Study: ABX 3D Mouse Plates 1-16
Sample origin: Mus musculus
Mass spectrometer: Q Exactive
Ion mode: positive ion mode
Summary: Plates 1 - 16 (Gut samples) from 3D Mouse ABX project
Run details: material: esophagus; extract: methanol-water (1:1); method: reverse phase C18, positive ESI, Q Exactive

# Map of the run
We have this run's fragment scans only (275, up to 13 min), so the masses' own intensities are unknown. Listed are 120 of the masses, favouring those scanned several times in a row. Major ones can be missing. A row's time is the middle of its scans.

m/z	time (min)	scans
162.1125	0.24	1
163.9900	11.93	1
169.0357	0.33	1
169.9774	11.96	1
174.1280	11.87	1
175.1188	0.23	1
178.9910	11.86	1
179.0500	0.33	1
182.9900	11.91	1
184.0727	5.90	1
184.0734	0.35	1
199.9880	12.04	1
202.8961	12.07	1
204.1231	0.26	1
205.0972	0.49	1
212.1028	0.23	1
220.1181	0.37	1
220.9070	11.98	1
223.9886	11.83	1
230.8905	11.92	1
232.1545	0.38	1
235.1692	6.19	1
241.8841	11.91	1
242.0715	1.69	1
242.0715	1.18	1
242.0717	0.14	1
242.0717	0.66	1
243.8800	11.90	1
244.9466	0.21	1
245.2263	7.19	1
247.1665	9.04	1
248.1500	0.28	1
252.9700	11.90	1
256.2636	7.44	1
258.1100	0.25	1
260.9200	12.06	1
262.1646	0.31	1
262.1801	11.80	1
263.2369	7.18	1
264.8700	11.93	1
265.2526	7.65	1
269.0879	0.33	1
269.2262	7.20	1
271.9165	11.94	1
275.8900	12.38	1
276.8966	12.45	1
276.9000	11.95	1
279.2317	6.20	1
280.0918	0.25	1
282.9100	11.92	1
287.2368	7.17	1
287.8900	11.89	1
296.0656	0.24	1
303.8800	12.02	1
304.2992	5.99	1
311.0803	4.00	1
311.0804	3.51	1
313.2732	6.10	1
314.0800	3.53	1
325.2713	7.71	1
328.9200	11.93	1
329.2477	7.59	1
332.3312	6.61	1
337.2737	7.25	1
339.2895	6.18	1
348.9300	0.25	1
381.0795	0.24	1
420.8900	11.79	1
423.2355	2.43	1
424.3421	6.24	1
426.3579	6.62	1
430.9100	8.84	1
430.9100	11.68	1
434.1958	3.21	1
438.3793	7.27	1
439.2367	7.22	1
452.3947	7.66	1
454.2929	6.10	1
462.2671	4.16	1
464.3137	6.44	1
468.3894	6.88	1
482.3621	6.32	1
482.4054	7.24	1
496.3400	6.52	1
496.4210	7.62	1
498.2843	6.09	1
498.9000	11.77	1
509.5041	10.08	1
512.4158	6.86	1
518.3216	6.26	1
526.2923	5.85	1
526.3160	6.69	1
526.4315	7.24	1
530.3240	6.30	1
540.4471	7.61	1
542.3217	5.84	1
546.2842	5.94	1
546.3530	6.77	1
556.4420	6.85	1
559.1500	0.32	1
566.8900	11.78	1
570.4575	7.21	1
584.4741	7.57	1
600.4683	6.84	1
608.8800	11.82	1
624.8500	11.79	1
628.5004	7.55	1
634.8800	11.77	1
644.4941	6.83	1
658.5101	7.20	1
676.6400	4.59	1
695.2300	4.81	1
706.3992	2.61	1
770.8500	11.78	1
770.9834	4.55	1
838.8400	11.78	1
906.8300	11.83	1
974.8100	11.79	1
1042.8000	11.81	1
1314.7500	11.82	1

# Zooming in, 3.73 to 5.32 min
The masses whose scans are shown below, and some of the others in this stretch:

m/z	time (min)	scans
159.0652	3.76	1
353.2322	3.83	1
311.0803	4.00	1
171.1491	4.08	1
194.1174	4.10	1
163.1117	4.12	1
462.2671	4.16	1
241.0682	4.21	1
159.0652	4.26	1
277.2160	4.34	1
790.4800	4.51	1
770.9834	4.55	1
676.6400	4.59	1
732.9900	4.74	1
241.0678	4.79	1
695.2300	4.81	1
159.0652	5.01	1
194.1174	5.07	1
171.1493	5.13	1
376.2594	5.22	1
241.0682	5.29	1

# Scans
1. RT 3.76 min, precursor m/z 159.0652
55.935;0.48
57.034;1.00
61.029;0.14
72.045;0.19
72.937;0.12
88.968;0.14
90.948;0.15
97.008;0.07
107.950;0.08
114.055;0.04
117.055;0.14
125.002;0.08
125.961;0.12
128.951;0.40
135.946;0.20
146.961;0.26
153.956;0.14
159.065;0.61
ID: Best ion formula, uncertain: C7H11O4+. Possibly formed in the source.

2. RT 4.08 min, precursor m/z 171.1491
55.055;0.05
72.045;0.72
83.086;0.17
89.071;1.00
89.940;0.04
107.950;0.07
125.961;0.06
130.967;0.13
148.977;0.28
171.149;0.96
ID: Tentatively 3-Cyclohexyl-1,1-dimethylurea, CN(C)C(=O)NC1CCCCC1 (C9H18N2O, [M+H]+). Confidence 0.57.
Structure candidates for C9H18N2O [M+H]+, most likely first:
  3-Cyclohexyl-1,1-dimethylurea, CN(C)C(=O)NC1CCCCC1 0.57
  not listed 0.43
Assigned peaks:
  m/z 55.055 C4H7+
  m/z 72.045 C3H6NO+ loss of C6H13N
  m/z 83.086 C6H11+ loss of C3H8N2O
  m/z 89.071 C3H9N2O+ loss of C6H10
  m/z 171.149 C9H19N2O+ (precursor)

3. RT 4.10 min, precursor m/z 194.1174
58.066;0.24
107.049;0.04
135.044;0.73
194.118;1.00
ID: Tentatively (4-carboxyphenyl)methyl-trimethylazanium, C[N+](C)(C)Cc1ccc(C(=O)O)cc1 (C11H16NO2, [M]+). Confidence 0.58.
Structure candidates for C11H16NO2 [M]+, most likely first:
  (4-carboxyphenyl)methyl-trimethylazanium, C[N+](C)(C)Cc1ccc(C(=O)O)cc1 0.58
  (3-carboxyphenyl)methyl-trimethylazanium, C[N+](C)(C)Cc1cccc(C(=O)O)c1 0.06
  not listed 0.36
Assigned peaks:
  m/z 58.066 C3H8N+
  m/z 107.049 C7H7O+ loss of C4H9NO
  m/z 135.044 C8H7O2+ loss of C3H9N
  m/z 194.118 C11H16NO2+ (precursor)

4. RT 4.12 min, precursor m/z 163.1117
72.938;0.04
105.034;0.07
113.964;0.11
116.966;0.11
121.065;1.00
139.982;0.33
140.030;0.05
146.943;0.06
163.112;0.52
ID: Ion C11H15O+, likely [M+H]+ of C11H14O; structure open. Confidence 0.89.
Structure candidates for C11H14O [M+H]+, most likely first:
  4'-Isopropylacetophenone, CC(=O)c1ccc(C(C)C)cc1 0.44
  not listed 0.56
Assigned peaks:
  m/z 105.034 C7H5O+ loss of C4H10
  m/z 121.065 C8H9O+ loss of C3H6
  m/z 163.112 C11H15O+ (precursor)

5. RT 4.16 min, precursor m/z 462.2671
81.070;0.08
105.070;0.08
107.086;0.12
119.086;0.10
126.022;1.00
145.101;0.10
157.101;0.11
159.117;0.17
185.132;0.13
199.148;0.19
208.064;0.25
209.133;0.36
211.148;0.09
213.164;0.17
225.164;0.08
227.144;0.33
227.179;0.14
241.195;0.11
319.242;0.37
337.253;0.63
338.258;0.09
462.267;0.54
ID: Best ion formula, uncertain: C26H40NO4S+. Confidence 0.64.
Assigned peaks:
  m/z 81.070 C6H9+
  m/z 105.070 C8H9+
  m/z 107.086 C8H11+
  m/z 119.086 C9H11+
  m/z 126.022 C2H8NO3S+
  m/z 145.101 C11H13+
  m/z 157.101 C12H13+
  m/z 159.117 C12H15+
  m/z 185.132 C14H17+
  m/z 199.148 C15H19+
  m/z 208.064 C7H14NO4S+
  m/z 209.133 C16H17+
  m/z 211.148 C16H19+
  m/z 213.164 C16H21+
  m/z 225.164 C17H21+
  m/z 227.144 C16H19O+
  m/z 227.179 C17H23+
  m/z 241.195 C18H25+
  m/z 319.242 C24H31+
  m/z 337.253 C24H33O+
  m/z 462.267 C26H40NO4S+ (precursor)

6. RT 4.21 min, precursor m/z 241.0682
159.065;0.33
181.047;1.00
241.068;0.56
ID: [M+Na]+ of C9H14O6; a weak lead is triacetin, CC(=O)OCC(COC(C)=O)OC(C)=O or something close to it. Confidence 0.60.
Structure candidates for C9H14O6 [M+Na]+, most likely first:
  triacetin, CC(=O)OCC(COC(C)=O)OC(C)=O 0.44
  dimethyl 3-acetyloxypentanedioate, COC(=O)CC(CC(=O)OC)OC(C)=O 0.06
  not listed 0.50
Assigned peaks:
  m/z 159.065 C7H11O4+ loss of C2H3NaO2
  m/z 181.047 C7H10NaO4+ loss of C2H4O2
  m/z 241.068 C9H14NaO6+ (precursor)

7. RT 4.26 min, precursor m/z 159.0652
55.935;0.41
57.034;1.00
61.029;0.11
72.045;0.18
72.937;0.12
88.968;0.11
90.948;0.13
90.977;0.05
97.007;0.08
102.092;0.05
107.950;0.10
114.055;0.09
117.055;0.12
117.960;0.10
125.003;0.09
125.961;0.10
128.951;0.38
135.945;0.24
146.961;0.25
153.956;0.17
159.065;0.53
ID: Best ion formula, uncertain: C7H11O4+. Possibly formed in the source.

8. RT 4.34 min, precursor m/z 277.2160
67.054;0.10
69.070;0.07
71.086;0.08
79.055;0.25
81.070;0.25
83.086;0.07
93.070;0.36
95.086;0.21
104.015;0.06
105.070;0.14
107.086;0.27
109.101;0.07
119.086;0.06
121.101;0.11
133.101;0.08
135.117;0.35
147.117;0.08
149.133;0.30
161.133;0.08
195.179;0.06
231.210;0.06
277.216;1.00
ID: Likely the lipid FA 18:3;O (C18H30O3, [M+H-H2O]+). Confidence 0.71.
Assigned peaks:
  m/z 67.054 C5H7+
  m/z 69.070 C5H9+
  m/z 71.086 C5H11+
  m/z 79.055 C6H7+
  m/z 81.070 C6H9+
  m/z 83.086 C6H11+
  m/z 93.070 C7H9+
  m/z 95.086 C7H11+
  m/z 105.070 C8H9+
  m/z 107.086 C8H11+
  m/z 109.101 C8H13+
  m/z 119.086 C9H11+
  m/z 121.101 C9H13+
  m/z 133.101 C10H13+
  m/z 135.117 C10H15+
  m/z 147.117 C11H15+
  m/z 149.133 C11H17+
  m/z 161.133 C12H17+
  m/z 231.210 C17H27+ loss of CH2O2
  m/z 277.216 C18H29O2+ (precursor)

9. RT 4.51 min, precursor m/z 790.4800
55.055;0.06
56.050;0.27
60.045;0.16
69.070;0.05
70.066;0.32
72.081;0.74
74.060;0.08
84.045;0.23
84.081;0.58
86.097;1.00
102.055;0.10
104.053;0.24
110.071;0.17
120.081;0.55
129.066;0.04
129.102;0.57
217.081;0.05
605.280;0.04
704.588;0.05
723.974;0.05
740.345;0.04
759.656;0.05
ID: Low-mass fragments fit 129.102 C6H13N2O+, 120.081 C8H10N+, 110.071 C5H8N3+, 102.055 C4H8NO2+, 86.097 C5H12N+, 84.081 C5H10N+, 84.045 C4H6NO+, 74.060 C3H8NO+, 72.081 C4H10N+, 70.066 C4H8N+, 69.070 C5H9+, 60.045 C2H6NO+, 56.050 C3H6N+, 55.055 C4H7+. Often a marker: 120.081 (phenylalanine immonium), 110.071 (histidine immonium), 86.097 (leucine or isoleucine immonium); isomers are possible.

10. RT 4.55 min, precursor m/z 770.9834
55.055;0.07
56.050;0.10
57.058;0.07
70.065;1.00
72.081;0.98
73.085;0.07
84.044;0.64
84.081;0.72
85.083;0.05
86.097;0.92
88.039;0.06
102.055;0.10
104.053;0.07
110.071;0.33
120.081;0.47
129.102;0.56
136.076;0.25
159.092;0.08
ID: Low-mass fragments fit 159.092 C10H11N2+, 136.076 C8H10NO+, 129.102 C6H13N2O+, 120.081 C8H10N+, 110.071 C5H8N3+, 102.055 C4H8NO2+, 88.039 C3H6NO2+, 86.097 C5H12N+, 84.081 C5H10N+, 84.044 C4H6NO+, 72.081 C4H10N+, 70.065 C4H8N+, 56.050 C3H6N+, 55.055 C4H7+. Often a marker: 136.076 (tyrosine immonium), 120.081 (phenylalanine immonium), 110.071 (histidine immonium); isomers are possible.

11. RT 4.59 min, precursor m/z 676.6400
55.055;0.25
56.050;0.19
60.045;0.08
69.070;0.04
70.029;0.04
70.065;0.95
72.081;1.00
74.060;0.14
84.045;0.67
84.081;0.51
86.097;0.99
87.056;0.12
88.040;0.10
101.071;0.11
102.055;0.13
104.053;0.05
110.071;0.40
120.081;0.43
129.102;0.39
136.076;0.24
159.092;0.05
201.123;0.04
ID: Candidate ion formulas, none certain: C47H82NO+, score 0.72. Under C47H82NO+: assigned ions: 69.070 C5H9+, 55.055 C4H7+.

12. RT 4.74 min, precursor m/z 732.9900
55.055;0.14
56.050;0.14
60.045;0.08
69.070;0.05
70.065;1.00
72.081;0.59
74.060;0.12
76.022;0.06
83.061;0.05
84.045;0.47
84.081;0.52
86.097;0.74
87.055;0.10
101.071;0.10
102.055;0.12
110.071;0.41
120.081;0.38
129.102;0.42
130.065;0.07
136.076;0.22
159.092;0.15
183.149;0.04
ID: Low-mass fragments fit 159.092 C10H11N2+, 136.076 C8H10NO+, 130.065 C9H8N+, 129.102 C6H13N2O+, 120.081 C8H10N+, 110.071 C5H8N3+, 102.055 C4H8NO2+, 101.071 C4H9N2O+, 87.055 C3H7N2O+, 86.097 C5H12N+, 84.081 C5H10N+, 84.045 C4H6NO+, 74.060 C3H8NO+, 72.081 C4H10N+, 70.065 C4H8N+, 60.045 C2H6NO+, 56.050 C3H6N+, 55.055 C4H7+. Often a marker: 159.092 (tryptophan immonium), 136.076 (tyrosine immonium), 120.081 (phenylalanine immonium); isomers are possible.

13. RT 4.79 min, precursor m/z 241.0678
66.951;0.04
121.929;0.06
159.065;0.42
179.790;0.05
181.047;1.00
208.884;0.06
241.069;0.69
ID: Likely triacetin, CC(=O)OCC(COC(C)=O)OC(C)=O (C9H14O6, [M+Na]+). Confidence 0.88.
Structure candidates for C9H14O6 [M+Na]+, most likely first:
  triacetin, CC(=O)OCC(COC(C)=O)OC(C)=O 0.88
  not listed 0.12
Assigned peaks:
  m/z 159.065 C7H11O4+ loss of C2H3NaO2
  m/z 181.047 C7H10NaO4+ loss of C2H4O2
  m/z 241.069 C9H14NaO6+ (precursor)

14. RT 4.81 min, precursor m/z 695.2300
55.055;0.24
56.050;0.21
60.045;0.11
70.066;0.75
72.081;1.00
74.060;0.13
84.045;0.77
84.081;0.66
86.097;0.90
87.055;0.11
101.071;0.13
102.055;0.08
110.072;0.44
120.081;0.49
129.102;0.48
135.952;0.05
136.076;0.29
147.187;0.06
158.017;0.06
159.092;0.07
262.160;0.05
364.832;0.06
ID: Low-mass fragments fit 159.092 C10H11N2+, 136.076 C8H10NO+, 129.102 C6H13N2O+, 120.081 C8H10N+, 110.072 C5H8N3+, 102.055 C4H8NO2+, 101.071 C4H9N2O+, 87.055 C3H7N2O+, 86.097 C5H12N+, 84.081 C5H10N+, 84.045 C4H6NO+, 74.060 C3H8NO+, 72.081 C4H10N+, 70.066 C4H8N+, 60.045 C2H6NO+, 56.050 C3H6N+, 55.055 C4H7+. Often a marker: 136.076 (tyrosine immonium), 120.081 (phenylalanine immonium), 110.072 (histidine immonium); isomers are possible.

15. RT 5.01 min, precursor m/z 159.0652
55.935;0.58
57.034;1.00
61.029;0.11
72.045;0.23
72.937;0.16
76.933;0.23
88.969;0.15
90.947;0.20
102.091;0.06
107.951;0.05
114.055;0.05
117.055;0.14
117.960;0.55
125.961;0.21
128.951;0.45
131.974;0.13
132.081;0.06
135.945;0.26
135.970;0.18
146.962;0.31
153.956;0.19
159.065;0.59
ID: Best ion formula, uncertain: C7H11O4+.

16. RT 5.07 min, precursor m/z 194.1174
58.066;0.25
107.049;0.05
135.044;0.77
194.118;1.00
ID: Tentatively (4-carboxyphenyl)methyl-trimethylazanium, C[N+](C)(C)Cc1ccc(C(=O)O)cc1 (C11H16NO2, [M]+). Confidence 0.58.
Structure candidates for C11H16NO2 [M]+, most likely first:
  (4-carboxyphenyl)methyl-trimethylazanium, C[N+](C)(C)Cc1ccc(C(=O)O)cc1 0.58
  (3-carboxyphenyl)methyl-trimethylazanium, C[N+](C)(C)Cc1cccc(C(=O)O)c1 0.06
  not listed 0.36
Assigned peaks:
  m/z 58.066 C3H8N+
  m/z 107.049 C7H7O+ loss of C4H9NO
  m/z 135.044 C8H7O2+ loss of C3H9N
  m/z 194.118 C11H16NO2+ (precursor)

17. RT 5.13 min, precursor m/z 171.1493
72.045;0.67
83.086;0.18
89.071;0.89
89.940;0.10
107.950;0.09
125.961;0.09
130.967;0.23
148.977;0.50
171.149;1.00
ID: [M+H]+ of C9H18N2O; a weak lead is 3-Cyclohexyl-1,1-dimethylurea, CN(C)C(=O)NC1CCCCC1 or something close to it. Confidence 0.65.
Structure candidates for C9H18N2O [M+H]+, most likely first:
  3-Cyclohexyl-1,1-dimethylurea, CN(C)C(=O)NC1CCCCC1 0.35
  not listed 0.65
Assigned peaks:
  m/z 72.045 C3H6NO+ loss of C6H13N
  m/z 83.086 C6H11+ loss of C3H8N2O
  m/z 89.071 C3H9N2O+ loss of C6H10
  m/z 171.149 C9H19N2O+ (precursor)

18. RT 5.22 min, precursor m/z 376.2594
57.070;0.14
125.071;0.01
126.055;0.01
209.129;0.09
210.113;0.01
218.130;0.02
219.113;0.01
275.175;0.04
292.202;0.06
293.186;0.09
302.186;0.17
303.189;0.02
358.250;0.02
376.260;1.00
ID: Likely CC(C)(C)C(=O)Nc1cc(NC(=O)C(C)(C)C)cc(NC(=O)C(C)(C)C)c1 (C21H33N3O3, [M+H]+). Confidence 0.75.
Structure candidates for C21H33N3O3 [M+H]+, most likely first:
  CC(C)(C)C(=O)Nc1cc(NC(=O)C(C)(C)C)cc(NC(=O)C(C)(C)C)c1 0.75
  not listed 0.25
Assigned peaks:
  m/z 57.070 C4H9+ (*C(C)(C)C)
  m/z 125.071 C6H9N2O+
  m/z 126.055 C6H8NO2+
  m/z 209.129 C11H17N2O2+
  m/z 210.113 C11H16NO3+
  m/z 218.130 C12H16N3O+
  m/z 219.113 C12H15N2O2+
  m/z 275.175 C16H23N2O2+ (*c1cc(NC(=O)C(C)(C)C)cc(NC(=O)C(C)(C)C)c1)
  m/z 292.202 C16H26N3O2+ (*Nc1cc(NC(=O)C(C)(C)C)cc(NC(=O)C(C)(C)C)c1)
  m/z 293.186 C16H25N2O3+ loss of C5H9N
  m/z 302.186 C17H24N3O2+ loss of C4H10O
  m/z 358.250 C21H32N3O2+ loss of H2O
  m/z 376.260 C21H34N3O3+ (precursor)

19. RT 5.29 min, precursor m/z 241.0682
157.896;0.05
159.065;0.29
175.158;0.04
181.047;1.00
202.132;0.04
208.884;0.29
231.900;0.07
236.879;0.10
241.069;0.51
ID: Likely triacetin, CC(=O)OCC(COC(C)=O)OC(C)=O (C9H14O6, [M+Na]+). Confidence 0.90.
Structure candidates for C9H14O6 [M+Na]+, most likely first:
  triacetin, CC(=O)OCC(COC(C)=O)OC(C)=O 0.90
  not listed 0.10
Assigned peaks:
  m/z 159.065 C7H11O4+ loss of C2H3NaO2
  m/z 181.047 C7H10NaO4+ loss of C2H4O2
  m/z 241.069 C9H14NaO6+ (precursor)

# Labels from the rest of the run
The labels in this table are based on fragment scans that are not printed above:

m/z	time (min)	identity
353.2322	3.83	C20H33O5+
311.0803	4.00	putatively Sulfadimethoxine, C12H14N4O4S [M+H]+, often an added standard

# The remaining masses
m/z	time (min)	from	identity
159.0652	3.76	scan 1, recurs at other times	tentatively C7H11O4+ (perhaps background, or a peak's tail)
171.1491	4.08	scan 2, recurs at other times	tentatively 3-Cyclohexyl-1,1-dimethylurea, C9H18N2O [M+H]+ (perhaps background, or a peak's tail)
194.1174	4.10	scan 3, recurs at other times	tentatively (4-carboxyphenyl)methyl-trimethylazanium, C11H16NO2 [M]+, usually a lab contaminant (perhaps background, or a peak's tail)
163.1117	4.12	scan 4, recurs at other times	probably C11H14O [M+H]+ (perhaps background, or a peak's tail)
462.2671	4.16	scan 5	tentatively C26H40NO4S+
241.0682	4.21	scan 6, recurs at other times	tentatively triacetin or an isomer, C9H14O6 [M+Na]+ (perhaps background, or a peak's tail)
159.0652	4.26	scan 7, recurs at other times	tentatively C7H11O4+ (perhaps background, or a peak's tail)
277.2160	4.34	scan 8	likely FA 18:3;O, C18H30O3 [M+H-H2O]+
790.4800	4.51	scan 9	unknown
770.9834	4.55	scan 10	unknown
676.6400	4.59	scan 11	unknown
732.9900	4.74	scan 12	unknown
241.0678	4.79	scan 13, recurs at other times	likely triacetin, C9H14O6 [M+Na]+ (perhaps background, or a peak's tail)
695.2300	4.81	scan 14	unknown
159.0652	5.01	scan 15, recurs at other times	tentatively C7H11O4+ (perhaps background, or a peak's tail)
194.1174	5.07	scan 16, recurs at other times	tentatively (4-carboxyphenyl)methyl-trimethylazanium, C11H16NO2 [M]+, usually a lab contaminant (perhaps background, or a peak's tail)
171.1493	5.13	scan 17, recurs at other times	tentatively 3-Cyclohexyl-1,1-dimethylurea or an isomer, C9H18N2O [M+H]+ (perhaps background, or a peak's tail)
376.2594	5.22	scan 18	likely CC(C)(C)C(=O)Nc1cc(NC(=O)C(C)(C)C)cc(NC(=O)C(C)(C)C)c1, C21H33N3O3 [M+H]+, usually a lab contaminant
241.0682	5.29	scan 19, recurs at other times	likely triacetin, C9H14O6 [M+Na]+ (perhaps background, or a peak's tail)